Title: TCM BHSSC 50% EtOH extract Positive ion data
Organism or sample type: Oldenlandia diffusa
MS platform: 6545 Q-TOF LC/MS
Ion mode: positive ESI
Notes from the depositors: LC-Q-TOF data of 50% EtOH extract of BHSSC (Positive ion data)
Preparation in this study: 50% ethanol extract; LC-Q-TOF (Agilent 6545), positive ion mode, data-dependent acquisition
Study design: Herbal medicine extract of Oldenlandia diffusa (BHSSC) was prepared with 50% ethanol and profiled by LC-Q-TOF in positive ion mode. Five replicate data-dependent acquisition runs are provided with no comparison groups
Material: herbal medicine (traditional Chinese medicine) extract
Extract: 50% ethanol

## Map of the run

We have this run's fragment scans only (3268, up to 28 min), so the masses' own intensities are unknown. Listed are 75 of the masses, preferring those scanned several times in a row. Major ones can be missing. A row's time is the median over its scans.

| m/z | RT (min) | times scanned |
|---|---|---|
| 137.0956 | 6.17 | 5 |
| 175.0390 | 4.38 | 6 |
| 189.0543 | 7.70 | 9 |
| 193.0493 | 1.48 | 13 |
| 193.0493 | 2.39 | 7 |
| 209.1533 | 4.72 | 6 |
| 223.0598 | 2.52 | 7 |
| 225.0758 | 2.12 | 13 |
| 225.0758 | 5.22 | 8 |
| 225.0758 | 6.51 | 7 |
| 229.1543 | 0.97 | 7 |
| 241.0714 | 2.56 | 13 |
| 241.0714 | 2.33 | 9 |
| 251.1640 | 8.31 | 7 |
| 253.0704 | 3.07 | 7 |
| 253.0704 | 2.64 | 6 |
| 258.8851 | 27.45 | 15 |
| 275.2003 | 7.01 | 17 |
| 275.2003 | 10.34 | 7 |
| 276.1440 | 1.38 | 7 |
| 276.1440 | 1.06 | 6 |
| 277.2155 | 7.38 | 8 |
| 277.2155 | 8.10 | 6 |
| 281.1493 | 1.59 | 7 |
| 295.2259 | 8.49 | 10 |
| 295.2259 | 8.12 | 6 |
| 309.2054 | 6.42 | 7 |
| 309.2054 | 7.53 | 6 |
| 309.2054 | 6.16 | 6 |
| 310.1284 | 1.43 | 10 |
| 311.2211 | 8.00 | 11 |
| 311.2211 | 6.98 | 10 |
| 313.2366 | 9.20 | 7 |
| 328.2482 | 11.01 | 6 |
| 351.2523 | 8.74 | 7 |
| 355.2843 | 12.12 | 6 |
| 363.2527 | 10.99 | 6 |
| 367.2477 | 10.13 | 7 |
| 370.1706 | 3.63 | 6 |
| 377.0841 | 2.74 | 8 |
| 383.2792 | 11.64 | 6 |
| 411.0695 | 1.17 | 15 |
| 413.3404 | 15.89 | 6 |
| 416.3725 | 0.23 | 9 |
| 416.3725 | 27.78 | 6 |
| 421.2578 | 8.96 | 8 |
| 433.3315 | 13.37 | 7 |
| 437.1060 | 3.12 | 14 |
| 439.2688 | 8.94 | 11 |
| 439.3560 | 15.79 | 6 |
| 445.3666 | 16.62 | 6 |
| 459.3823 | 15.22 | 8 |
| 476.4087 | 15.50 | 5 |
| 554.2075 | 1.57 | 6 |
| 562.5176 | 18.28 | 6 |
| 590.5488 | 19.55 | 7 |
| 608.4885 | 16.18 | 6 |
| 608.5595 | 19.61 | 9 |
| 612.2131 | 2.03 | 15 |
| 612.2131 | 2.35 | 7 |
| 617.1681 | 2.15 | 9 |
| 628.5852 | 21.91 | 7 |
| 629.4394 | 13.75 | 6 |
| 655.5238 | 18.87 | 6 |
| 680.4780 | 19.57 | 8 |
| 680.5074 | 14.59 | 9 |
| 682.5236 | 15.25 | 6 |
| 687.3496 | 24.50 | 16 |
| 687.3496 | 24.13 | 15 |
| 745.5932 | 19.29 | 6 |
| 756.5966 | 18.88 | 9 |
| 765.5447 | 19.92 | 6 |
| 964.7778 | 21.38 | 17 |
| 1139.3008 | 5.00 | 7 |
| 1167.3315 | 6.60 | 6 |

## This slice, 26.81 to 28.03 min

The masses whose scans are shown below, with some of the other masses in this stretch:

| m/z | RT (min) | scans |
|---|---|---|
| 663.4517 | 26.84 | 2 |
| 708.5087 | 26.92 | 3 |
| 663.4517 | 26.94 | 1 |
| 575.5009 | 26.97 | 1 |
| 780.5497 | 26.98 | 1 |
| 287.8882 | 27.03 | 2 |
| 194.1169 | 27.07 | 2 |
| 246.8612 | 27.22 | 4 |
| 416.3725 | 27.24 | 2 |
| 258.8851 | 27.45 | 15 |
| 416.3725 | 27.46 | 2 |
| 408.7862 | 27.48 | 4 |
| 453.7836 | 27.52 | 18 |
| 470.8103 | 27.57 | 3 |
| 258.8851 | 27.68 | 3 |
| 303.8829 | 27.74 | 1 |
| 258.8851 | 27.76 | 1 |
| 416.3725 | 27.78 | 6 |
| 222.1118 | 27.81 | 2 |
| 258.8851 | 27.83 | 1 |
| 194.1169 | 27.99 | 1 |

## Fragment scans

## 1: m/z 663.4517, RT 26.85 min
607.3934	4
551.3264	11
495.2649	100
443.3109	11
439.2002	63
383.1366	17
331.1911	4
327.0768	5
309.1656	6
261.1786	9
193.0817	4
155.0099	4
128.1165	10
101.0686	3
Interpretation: Best ion formula, uncertain: C42H64O4P+. The call may need more than this one scan. Estimated probability 0.76.
Chance of each structure for C42H63O4P [M+H]+:
Tris(2,4-di-tert-butylphenyl)phosphate, CC(C)(C)c1ccc(OP(=O)(Oc2ccc(C(C)(C)C)cc2C(C)(C)C)Oc2ccc(C(C)(C)C)cc2C(C)(C)C)c(C(C)(C)C)c1 0.13
tris[4-(2,4,4-trimethylpentan-2-yl)phenyl] phosphate, CC(C)(C)CC(C)(C)c1ccc(OP(=O)(Oc2ccc(C(C)(C)CC(C)(C)C)cc2)Oc2ccc(C(C)(C)CC(C)(C)C)cc2)cc1 0.04
tris(4-octylphenyl) phosphate, CCCCCCCCc1ccc(OP(=O)(Oc2ccc(CCCCCCCC)cc2)Oc2ccc(CCCCCCCC)cc2)cc1 0.03
tris(3,5-ditert-butylphenyl) phosphate, CC(C)(C)c1cc(OP(=O)(Oc2cc(C(C)(C)C)cc(C(C)(C)C)c2)Oc2cc(C(C)(C)C)cc(C(C)(C)C)c2)cc(C(C)(C)C)c1 0.03
tris(3,4-ditert-butylphenyl) phosphate, CC(C)(C)c1ccc(OP(=O)(Oc2ccc(C(C)(C)C)c(C(C)(C)C)c2)Oc2ccc(C(C)(C)C)c(C(C)(C)C)c2)cc1C(C)(C)C 0.03
other 0.74
Annotated peaks:
551.3264 C34H48O4P+
495.2649 C30H40O4P+
439.2002 C26H32O4P+
327.0768 C18H16O4P+

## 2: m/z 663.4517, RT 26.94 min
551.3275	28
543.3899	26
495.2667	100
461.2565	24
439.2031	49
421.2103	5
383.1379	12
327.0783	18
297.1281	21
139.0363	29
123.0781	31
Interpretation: Best ion formula, uncertain: C42H64O4P+. The call may need more than this one scan.

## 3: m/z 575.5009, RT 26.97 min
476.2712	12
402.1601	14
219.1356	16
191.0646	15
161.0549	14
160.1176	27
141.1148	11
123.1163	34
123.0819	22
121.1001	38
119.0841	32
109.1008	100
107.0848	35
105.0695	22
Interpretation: Formula candidates: C37H67O4+, score 0.50. If right, neutral C37H66O4, [M+H]+. Under C37H67O4+: assigned product ions: 123.1163 C9H15+, 119.0841 C9H11+, 109.1008 C8H13+, 107.0848 C8H11+, 105.0695 C8H9+. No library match.

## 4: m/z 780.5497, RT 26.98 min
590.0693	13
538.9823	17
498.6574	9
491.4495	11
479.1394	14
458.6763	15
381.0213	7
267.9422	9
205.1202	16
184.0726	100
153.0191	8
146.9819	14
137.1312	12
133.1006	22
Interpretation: Ion C44H79NO8P+, likely [M+H]+ of C44H78NO8P; structure open. Estimated probability 0.98. Likely class: Glycerophospholipids.
Annotated peaks:
184.0726 C5H15NO4P+
137.1312 C10H17+

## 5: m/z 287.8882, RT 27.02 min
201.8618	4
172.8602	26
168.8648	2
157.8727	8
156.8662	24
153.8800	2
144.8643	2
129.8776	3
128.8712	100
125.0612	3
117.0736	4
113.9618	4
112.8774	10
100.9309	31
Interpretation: Likely inorganic or metal-containing ion. Estimated probability 0.80.

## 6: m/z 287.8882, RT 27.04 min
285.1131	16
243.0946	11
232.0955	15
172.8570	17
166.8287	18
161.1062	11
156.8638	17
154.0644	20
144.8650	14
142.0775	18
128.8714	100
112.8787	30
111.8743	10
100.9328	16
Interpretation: Likely inorganic or metal-containing ion. A better scan would help confirm this. Estimated probability 0.78.

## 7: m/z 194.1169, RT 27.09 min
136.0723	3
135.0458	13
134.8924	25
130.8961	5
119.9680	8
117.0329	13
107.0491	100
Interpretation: Ion formula C11H16NO2+; adduct and structure open. Estimated probability 0.96.
Annotated peaks:
117.0329 C8H5O+
107.0491 C7H7O+ (loss of C4H9NO)

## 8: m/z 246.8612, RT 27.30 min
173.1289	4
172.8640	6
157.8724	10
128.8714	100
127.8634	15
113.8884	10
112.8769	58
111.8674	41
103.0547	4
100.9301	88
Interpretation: Likely inorganic or metal-containing ion. Estimated probability 0.80.

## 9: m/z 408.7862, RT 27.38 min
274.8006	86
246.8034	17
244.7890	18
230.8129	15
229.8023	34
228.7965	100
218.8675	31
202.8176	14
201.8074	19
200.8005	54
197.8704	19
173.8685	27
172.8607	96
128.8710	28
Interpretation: Likely inorganic or metal-containing ion. Estimated probability 0.80.

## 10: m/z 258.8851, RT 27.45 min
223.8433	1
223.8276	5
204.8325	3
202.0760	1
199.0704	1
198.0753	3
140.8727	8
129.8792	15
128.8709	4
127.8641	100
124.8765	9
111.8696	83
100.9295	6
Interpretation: Likely inorganic or metal-containing ion. Estimated probability 0.80.

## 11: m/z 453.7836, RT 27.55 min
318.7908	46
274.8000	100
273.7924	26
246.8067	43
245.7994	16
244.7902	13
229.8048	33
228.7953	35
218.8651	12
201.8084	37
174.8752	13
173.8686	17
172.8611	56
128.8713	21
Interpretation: Likely inorganic or metal-containing ion. Estimated probability 0.80.

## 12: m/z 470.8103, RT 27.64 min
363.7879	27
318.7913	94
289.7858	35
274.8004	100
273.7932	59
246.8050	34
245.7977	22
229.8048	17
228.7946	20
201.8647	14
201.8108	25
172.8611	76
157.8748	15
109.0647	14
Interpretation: Likely inorganic or metal-containing ion. Estimated probability 0.80.

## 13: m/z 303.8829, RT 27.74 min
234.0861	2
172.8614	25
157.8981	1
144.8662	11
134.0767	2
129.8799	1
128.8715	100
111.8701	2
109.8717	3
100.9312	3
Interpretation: Likely inorganic or metal-containing ion. Estimated probability 0.65.

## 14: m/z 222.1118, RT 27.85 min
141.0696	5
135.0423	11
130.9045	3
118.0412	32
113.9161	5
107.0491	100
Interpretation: Ion formula C12H16NO3+; adduct and structure open. Estimated probability 1.00. Likely class: Benzene and substituted derivatives.
Annotated peaks:
141.0696 C11H9+
118.0412 C8H6O+•
107.0491 C7H7O+

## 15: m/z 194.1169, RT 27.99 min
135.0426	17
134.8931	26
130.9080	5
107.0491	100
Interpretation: Ion formula C11H16NO2+; adduct and structure open. Estimated probability 0.98.
Annotated peaks:
135.0426 C8H7O2+ (loss of C3H9N)
107.0491 C7H7O+ (loss of C4H9NO)

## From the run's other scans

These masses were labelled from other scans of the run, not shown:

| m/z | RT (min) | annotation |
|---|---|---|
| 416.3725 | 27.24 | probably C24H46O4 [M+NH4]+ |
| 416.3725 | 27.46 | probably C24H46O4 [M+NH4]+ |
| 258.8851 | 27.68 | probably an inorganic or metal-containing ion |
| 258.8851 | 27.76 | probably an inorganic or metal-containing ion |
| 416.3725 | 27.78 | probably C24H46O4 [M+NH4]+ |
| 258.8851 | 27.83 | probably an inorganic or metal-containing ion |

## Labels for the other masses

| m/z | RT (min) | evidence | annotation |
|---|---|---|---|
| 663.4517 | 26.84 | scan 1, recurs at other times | tentatively C42H64O4P+ (perhaps background, or a peak's tail) |
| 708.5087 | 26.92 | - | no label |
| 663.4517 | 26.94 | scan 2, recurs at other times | tentatively C42H64O4P+ (perhaps background, or a peak's tail) |
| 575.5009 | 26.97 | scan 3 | no label |
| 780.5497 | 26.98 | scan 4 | probably C44H78NO8P [M+H]+ |
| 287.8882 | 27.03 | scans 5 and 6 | probably an inorganic or metal-containing ion |
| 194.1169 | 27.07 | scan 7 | C11H16NO2+ |
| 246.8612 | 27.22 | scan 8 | probably an inorganic or metal-containing ion |
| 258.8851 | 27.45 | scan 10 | probably an inorganic or metal-containing ion |
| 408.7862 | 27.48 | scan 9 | probably an inorganic or metal-containing ion |
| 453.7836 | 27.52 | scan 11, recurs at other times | probably an inorganic or metal-containing ion (perhaps background, or a peak's tail) |
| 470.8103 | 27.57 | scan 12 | probably an inorganic or metal-containing ion |
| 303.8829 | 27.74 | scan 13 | probably an inorganic or metal-containing ion |
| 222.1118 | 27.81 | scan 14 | C12H16NO3+ |
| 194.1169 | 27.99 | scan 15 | C11H16NO2+ |